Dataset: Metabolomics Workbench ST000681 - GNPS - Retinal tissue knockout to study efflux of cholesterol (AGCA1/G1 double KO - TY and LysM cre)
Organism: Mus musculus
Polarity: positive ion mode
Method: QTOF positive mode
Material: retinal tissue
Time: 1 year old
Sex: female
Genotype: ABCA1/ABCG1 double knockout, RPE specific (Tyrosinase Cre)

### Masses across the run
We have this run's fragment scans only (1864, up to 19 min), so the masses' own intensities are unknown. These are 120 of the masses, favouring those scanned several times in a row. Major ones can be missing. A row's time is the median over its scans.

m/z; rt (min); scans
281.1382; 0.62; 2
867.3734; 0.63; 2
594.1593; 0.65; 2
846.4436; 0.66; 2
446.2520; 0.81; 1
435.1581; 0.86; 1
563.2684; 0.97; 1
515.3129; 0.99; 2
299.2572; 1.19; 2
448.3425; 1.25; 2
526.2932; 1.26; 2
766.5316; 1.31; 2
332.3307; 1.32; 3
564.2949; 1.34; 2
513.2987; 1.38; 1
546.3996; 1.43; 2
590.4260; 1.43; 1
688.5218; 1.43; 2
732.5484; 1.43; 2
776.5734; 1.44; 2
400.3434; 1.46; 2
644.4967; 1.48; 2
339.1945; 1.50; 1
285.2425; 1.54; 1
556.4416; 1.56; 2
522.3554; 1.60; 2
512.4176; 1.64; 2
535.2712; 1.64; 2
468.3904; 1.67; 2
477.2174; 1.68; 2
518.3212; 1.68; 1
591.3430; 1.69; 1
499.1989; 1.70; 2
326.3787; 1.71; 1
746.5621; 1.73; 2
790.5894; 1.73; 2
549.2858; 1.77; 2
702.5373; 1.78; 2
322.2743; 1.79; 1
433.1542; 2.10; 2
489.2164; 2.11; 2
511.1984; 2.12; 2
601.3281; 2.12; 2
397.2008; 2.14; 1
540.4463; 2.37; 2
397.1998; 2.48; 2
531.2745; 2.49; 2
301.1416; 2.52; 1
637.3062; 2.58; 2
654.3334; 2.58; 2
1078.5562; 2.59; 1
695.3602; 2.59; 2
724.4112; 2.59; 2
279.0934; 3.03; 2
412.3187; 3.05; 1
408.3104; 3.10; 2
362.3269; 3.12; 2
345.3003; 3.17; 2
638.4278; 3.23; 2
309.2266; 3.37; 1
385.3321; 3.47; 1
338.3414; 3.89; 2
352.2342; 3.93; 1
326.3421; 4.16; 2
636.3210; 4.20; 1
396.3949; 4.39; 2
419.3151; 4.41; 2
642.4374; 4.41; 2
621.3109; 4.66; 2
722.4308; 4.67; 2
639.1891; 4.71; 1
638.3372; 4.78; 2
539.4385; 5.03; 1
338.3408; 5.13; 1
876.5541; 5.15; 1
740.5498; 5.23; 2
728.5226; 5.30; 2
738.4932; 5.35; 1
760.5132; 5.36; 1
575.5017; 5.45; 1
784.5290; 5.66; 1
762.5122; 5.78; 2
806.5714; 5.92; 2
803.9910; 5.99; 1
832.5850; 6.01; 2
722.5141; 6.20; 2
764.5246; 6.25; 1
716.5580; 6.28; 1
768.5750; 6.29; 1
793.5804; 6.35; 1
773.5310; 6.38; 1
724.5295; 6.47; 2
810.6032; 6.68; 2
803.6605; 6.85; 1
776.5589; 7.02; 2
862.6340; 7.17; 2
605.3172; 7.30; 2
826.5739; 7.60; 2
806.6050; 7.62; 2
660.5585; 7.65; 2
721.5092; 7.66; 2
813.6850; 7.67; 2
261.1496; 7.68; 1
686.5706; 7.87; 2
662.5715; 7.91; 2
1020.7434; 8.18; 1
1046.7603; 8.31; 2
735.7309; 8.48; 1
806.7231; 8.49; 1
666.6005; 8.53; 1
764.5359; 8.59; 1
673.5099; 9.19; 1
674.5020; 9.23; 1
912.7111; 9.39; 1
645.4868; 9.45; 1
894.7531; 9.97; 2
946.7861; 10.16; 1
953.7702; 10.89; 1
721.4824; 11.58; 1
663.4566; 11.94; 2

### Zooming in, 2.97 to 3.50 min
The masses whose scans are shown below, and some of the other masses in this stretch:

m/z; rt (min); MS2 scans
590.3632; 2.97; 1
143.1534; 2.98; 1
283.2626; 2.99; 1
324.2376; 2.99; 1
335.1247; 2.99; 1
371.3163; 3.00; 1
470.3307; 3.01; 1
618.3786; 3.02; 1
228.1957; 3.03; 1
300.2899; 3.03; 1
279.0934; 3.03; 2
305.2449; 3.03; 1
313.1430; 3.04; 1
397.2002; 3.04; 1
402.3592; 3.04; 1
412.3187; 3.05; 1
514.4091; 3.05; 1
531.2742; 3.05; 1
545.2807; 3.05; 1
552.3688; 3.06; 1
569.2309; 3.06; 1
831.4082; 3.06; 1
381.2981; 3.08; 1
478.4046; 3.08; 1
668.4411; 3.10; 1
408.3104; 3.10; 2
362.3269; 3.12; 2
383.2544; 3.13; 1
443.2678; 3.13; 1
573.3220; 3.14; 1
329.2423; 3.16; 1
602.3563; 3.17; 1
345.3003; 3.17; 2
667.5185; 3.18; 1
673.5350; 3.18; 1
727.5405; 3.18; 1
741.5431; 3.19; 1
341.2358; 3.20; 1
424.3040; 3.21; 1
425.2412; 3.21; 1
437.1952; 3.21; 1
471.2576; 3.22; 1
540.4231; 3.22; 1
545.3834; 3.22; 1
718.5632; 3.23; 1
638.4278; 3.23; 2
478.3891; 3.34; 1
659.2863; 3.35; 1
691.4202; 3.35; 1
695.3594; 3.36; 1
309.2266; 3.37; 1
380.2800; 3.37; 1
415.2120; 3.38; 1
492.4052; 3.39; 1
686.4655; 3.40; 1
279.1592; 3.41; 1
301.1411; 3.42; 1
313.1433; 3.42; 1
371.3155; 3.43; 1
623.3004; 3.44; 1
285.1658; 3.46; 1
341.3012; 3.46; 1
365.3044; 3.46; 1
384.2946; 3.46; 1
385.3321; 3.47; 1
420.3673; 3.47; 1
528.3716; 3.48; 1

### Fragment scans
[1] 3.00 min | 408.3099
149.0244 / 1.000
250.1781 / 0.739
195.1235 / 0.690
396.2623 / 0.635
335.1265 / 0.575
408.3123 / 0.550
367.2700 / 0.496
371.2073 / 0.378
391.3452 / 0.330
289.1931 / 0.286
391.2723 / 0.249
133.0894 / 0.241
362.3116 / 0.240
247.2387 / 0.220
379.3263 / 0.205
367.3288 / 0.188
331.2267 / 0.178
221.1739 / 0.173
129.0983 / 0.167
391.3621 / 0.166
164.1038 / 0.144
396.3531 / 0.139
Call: Best ion formula, uncertain: C24H42NO4+. This scan alone may not settle the call.

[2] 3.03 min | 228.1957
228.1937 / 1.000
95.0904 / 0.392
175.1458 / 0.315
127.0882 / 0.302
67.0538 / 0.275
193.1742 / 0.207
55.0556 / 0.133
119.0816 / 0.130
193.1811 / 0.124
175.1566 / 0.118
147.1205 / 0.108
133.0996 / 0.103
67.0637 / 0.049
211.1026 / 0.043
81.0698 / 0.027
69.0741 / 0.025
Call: Fragments with one fitting formula: 81.0698 C6H9+, 67.0538 C5H7+.

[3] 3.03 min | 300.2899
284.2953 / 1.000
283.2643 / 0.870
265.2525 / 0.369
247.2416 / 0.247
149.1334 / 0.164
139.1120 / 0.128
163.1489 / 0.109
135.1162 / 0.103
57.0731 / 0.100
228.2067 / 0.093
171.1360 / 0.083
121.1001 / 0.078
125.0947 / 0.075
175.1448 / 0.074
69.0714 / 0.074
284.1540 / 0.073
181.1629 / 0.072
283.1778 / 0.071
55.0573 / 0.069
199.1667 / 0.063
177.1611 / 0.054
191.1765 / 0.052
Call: Composition C18H38NO2+; not identified further. (p = 1.00).
Peak formulas, by exact mass:
121.1001: C9H13+
135.1162: C10H15+
139.1120: C9H15O+
163.1489: C12H19+
247.2416: C18H31+ loss of 2 H2O + NH3
265.2525: C18H33O+ loss of H2O + NH3
283.2643: C18H35O2+ loss of NH3

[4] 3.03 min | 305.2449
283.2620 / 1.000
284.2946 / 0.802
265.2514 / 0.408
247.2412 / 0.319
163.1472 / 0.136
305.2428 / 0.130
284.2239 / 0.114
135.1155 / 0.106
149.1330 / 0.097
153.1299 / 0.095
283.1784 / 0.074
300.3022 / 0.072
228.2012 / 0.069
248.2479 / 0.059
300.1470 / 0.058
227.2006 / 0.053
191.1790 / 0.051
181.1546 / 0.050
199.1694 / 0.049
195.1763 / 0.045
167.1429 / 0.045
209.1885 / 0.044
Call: Composition C18H34NaO2+; not identified further. Another ion of the same compound would help confirm this. Much of the strong signal is not assigned to this ion.

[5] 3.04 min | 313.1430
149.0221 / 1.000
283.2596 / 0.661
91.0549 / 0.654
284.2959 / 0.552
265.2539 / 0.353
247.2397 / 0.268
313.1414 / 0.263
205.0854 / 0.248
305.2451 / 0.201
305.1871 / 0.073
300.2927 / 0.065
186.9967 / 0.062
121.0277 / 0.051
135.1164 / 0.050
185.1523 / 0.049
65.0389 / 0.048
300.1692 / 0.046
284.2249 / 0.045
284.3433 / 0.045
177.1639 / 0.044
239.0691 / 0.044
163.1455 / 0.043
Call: Composition C19H21O4+; not identified further.

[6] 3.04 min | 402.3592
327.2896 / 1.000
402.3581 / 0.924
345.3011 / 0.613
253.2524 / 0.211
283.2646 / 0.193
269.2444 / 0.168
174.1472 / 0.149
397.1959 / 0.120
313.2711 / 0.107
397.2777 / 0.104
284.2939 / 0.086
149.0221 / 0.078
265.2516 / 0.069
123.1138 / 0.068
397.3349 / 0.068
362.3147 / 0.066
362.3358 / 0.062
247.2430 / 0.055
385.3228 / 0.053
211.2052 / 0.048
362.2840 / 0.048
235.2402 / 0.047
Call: Best ion formula, uncertain: C23H48NO4+. (p = 0.75).
Peak formulas, by exact mass:
211.2052: C14H27O+
253.2524: C17H33O+
284.2939: C18H38NO+
327.2896: C20H39O3+ loss of C3H9NO
345.3011: C20H41O4+ loss of C3H7N
402.3581: C23H48NO4+ (precursor)

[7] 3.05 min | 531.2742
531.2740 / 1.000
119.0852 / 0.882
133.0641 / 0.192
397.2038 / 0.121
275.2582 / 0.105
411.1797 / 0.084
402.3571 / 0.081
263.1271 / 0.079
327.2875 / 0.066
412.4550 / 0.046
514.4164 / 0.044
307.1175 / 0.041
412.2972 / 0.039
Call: Formula candidates: C29H40KN4O3+ 0.65; C25H43N2O8S+ 0.08. Top candidate: [M+K]+ of C29H40N4O3. If C29H40KN4O3+: assigned product ions: 411.1797 C20H28KN4O3+, 397.2038 C25H30KN2+, 263.1271 C11H20KN4O+, 133.0641 C9H9O+, 119.0852 C9H11+.

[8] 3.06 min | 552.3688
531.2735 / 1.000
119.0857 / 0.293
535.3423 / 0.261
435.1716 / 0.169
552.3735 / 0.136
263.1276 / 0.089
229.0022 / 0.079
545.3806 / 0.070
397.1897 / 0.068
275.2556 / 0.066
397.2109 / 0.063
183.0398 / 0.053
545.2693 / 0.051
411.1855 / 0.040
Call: Neutral losses: NH3 to 535.3423. Fragments with one fitting formula: 119.0857 C9H11+.

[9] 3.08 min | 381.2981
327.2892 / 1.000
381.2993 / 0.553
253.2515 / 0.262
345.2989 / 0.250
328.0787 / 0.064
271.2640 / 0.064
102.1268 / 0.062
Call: Tentatively the lipid MG 18:0 (C21H42O4, [M+Na]+). (p = 0.52).
Peak formulas, by exact mass:
253.2515: C17H33O+
271.2640: C17H35O2+
327.2892: C20H39O3+ loss of CH3NaO
345.2989: C20H41O4+ loss of CHNa
381.2993: C21H42NaO4+ (precursor)

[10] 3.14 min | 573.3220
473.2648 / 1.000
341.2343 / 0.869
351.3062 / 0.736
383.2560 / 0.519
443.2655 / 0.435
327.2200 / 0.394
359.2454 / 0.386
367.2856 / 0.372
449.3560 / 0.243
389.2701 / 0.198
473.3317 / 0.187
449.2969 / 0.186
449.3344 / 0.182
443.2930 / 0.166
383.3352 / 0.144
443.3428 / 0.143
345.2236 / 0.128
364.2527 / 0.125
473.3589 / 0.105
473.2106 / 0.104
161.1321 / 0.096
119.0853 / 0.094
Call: Fragments with one fitting formula: 161.1321 C12H17+, 119.0853 C9H11+.

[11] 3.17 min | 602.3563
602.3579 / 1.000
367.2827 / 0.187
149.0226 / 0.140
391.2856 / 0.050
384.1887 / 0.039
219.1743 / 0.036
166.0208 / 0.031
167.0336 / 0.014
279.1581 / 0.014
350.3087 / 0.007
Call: [M+Na]+ of C34H49N3O5, probably Cn1c(=O)n(Cc2cc(C(C)(C)C)c(O)c(C(C)(C)C)c2)c(=O)n(Cc2cc(C(C)(C)C)c(O)c(C(C)(C)C)c2)c1=O. This scan alone may not settle the call. (p = 0.70).
Peak formulas, by exact mass:
149.0226: C8H5O3+
167.0336: C8H7O4+
219.1743: C15H23O+ (*Cc1cc(C(C)(C)C)c(O)c(C(C)(C)C)c1)
279.1581: C16H23O4+
384.1887: C19H27N3NaO4+
391.2856: C24H39O4+
602.3579: C34H49N3NaO5+ (precursor)
Chance of each structure for C34H49N3O5 [M+Na]+:
0.70 Cn1c(=O)n(Cc2cc(C(C)(C)C)c(O)c(C(C)(C)C)c2)c(=O)n(Cc2cc(C(C)(C)C)c(O)c(C(C)(C)C)c2)c1=O
0.30 none of these

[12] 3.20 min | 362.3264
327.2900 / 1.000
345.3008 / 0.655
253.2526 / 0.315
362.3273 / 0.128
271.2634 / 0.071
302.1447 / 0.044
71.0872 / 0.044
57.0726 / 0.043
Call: Probably MG 17:0, C20H40O4, as [M+NH4]+. (p = 0.83).
Peak formulas, by exact mass:
253.2526: C17H33O+
271.2634: C17H35O2+ loss of C3H9NO2
327.2900: C20H39O3+ loss of H2O + NH3
345.3008: C20H41O4+ loss of NH3
362.3273: C20H44NO4+ (precursor)

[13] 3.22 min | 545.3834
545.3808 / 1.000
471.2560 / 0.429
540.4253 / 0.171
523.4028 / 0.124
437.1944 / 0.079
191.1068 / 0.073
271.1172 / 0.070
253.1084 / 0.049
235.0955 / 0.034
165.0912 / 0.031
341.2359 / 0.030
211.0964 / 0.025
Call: Best ion formula, uncertain: C31H54NaO6+.

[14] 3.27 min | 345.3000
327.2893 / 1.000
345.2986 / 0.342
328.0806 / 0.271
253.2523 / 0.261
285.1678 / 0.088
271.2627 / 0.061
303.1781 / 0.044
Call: Elutes with scan 12, and together they fit one molecule, C20H40O4, as [M+NH4]+ there and [M+H]+ here. Tentatively the lipid MG 17:0 (C20H40O4, [M+H]+). This scan alone may not settle the call. (p = 0.54).
Peak formulas, by exact mass:
253.2523: C17H33O+ loss of C3H8O3
271.2627: C17H35O2+ loss of C3H6O2
327.2893: C20H39O3+ loss of H2O
345.2986: C20H41O4+ (precursor)

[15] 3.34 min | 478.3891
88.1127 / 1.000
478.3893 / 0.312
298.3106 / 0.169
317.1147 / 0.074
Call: Best ion formula, uncertain: C29H52NO4+. (p = 0.81).
Peak formulas, by exact mass:
88.1127: C5H14N+
298.3106: C19H40NO+
478.3893: C29H52NO4+ (precursor)

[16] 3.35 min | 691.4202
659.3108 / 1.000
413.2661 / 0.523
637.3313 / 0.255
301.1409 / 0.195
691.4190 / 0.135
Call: Best ion formula, uncertain: C40H60NaO8+. This scan alone may not settle the call. Much of the strong signal is not assigned to this ion.

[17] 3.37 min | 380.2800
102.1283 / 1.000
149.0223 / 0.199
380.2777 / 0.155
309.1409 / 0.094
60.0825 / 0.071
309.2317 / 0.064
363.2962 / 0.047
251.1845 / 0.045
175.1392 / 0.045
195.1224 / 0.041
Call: Best ion formula, uncertain: C22H38NO4+. This scan alone may not settle the call. (p = 0.88).
Peak formulas, by exact mass:
102.1283: C6H16N+
149.0223: C8H5O3+
380.2777: C22H38NO4+ (precursor)

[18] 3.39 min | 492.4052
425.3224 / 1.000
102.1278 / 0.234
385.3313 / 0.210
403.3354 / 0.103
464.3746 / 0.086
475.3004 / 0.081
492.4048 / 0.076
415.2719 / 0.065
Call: Composition C30H54NO4+; not identified further. This scan alone may not settle the call. Much of the strong signal is not assigned to this ion.

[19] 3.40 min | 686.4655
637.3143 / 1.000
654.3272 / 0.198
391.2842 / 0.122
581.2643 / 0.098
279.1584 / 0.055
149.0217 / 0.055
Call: Best ion formula, uncertain: C40H64NO8+. Another ion of the same compound would help confirm this. Much of the strong signal is not assigned to this ion.

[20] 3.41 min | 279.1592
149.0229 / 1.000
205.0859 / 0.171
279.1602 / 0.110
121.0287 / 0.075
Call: [M+H]+ of C16H22O4; a weak lead is Dibutyl phthalate, CCCCOC(=O)c1ccccc1C(=O)OCCCC or something close to it. (p = 0.52). Class: Benzene and substituted derivatives.
Peak formulas, by exact mass:
121.0287: C7H5O2+
149.0229: C8H5O3+
205.0859: C12H13O3+ loss of C4H10O
279.1602: C16H23O4+ (precursor)
Chance of each structure for C16H22O4 [M+H]+:
0.41 Dibutyl phthalate, CCCCOC(=O)c1ccccc1C(=O)OCCCC
0.09 Octyl hydrogen phthalate, CCCCCCCCOC(=O)c1ccccc1C(=O)O
0.07 Butyl isobutyl phthalate, CCCCOC(=O)c1ccccc1C(=O)OCC(C)C
0.07 Diisobutyl phthalate, CC(C)COC(=O)c1ccccc1C(=O)OCC(C)C
0.36 none of these

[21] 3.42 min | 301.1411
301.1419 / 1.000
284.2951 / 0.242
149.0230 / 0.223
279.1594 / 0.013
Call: Best ion formula, uncertain: C16H22NaO4+.

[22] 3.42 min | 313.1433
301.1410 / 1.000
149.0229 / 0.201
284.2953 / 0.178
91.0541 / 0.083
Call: Composition C19H21O4+; not identified further. This scan alone may not settle the call.

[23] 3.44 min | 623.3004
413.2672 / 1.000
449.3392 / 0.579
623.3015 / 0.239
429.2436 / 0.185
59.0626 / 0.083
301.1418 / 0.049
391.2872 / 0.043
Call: Formula candidates: C31H47N2O9S+ 0.09.

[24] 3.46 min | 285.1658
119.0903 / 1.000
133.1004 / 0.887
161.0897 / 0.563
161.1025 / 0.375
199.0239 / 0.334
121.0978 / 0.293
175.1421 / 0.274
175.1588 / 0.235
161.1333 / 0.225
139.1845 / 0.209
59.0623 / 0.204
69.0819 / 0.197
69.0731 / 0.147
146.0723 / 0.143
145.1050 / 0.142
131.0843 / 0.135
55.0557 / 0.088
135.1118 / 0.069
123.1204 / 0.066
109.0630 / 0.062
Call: Fragments with one fitting formula: 135.1118 C5H15N2O2+, 133.1004 C10H13+.

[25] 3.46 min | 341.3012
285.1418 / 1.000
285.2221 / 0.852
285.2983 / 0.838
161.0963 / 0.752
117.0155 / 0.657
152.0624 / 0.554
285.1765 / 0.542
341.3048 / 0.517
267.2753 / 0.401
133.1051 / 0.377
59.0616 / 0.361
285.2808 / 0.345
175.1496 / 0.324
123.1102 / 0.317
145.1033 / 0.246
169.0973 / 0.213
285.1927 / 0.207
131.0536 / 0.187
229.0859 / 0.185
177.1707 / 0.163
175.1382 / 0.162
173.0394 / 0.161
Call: No annotation.

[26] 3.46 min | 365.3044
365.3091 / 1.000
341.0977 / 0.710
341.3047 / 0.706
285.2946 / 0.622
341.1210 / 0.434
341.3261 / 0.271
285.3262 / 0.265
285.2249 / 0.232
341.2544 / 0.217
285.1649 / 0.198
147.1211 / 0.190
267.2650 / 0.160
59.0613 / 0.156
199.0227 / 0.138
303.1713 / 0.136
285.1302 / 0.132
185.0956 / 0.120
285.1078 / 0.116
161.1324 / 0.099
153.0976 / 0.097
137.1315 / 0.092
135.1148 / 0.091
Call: Fragments with one fitting formula: 161.1324 C12H17+, 137.1315 C10H17+.

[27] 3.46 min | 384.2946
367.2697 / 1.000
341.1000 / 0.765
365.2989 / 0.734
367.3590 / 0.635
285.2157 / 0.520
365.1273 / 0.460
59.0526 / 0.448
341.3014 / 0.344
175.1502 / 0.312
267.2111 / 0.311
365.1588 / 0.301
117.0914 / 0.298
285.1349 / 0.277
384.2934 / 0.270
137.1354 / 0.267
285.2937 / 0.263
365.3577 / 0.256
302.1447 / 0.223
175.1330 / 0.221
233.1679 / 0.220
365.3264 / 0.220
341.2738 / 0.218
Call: Fragments with one fitting formula: 117.0914 C6H13O2+.

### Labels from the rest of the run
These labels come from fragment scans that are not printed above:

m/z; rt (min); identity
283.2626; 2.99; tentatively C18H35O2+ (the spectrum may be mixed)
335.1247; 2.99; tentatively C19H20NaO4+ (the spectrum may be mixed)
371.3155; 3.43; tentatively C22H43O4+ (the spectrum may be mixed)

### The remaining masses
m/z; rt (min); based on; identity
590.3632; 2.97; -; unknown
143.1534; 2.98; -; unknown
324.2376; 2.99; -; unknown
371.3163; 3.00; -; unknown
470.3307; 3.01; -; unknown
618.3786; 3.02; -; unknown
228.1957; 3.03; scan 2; unknown
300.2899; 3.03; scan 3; C18H38NO2+
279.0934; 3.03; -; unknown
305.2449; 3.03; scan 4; probably C18H34NaO2+ (the spectrum may be mixed)
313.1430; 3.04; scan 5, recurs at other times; probably C19H21O4+ (perhaps background, or a peak's tail)
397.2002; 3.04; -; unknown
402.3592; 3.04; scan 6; tentatively C23H48NO4+
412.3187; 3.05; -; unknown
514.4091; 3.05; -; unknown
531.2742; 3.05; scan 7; unknown
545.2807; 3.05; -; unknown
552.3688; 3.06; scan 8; unknown
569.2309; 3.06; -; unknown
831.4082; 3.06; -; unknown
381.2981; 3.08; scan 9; tentatively MG 18:0, C21H42O4 [M+Na]+
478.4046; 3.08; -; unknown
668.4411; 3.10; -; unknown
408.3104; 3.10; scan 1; tentatively C24H42NO4+
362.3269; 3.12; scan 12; likely MG 17:0, C20H40O4 [M+NH4]+
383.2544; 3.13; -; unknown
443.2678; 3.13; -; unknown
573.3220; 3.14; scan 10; unknown
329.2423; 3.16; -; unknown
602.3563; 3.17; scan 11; likely Cn1c(=O)n(Cc2cc(C(C)(C)C)c(O)c(C(C)(C)C)c2)c(=O)n(Cc2cc(C(C)(C)C)c(O)c(C(C)(C)C)c2)c1=O, C34H49N3O5 [M+Na]+, usually a lab contaminant
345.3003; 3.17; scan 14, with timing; probably [M+H]+ of the molecule that gives 362.3269 (likely MG 17:0)
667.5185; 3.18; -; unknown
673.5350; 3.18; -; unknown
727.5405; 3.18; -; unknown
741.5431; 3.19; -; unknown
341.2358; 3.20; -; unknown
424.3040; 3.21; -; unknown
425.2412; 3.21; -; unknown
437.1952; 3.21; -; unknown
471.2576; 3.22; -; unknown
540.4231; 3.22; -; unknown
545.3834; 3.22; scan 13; tentatively C31H54NaO6+
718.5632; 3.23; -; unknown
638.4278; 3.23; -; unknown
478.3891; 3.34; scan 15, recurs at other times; tentatively C29H52NO4+ (perhaps background, or a peak's tail)
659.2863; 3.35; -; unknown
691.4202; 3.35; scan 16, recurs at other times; tentatively C40H60NaO8+ (the spectrum may be mixed) (perhaps background, or a peak's tail)
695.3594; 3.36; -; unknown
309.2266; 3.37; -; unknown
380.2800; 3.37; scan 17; tentatively C22H38NO4+
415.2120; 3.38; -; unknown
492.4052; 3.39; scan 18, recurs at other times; probably C30H54NO4+ (the spectrum may be mixed) (perhaps background, or a peak's tail)
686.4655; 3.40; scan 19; tentatively C40H64NO8+ (the spectrum may be mixed)
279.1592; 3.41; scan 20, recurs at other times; tentatively Dibutyl phthalate or an isomer, C16H22O4 [M+H]+, usually a lab contaminant (perhaps background, or a peak's tail)
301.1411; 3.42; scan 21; tentatively C16H22NaO4+
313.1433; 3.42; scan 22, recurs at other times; probably C19H21O4+ (perhaps background, or a peak's tail)
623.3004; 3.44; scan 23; unknown
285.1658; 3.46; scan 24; unknown
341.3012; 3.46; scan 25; unknown
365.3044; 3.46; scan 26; unknown
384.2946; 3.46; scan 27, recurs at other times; unknown (perhaps background, or a peak's tail)
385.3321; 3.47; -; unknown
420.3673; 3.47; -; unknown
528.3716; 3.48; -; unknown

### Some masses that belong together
- At 3.12 min, 2 masses probably come from one molecule, likely MG 17:0 (C20H40O4): 362.3269 [M+NH4]+ and 345.3003 [M+H]+.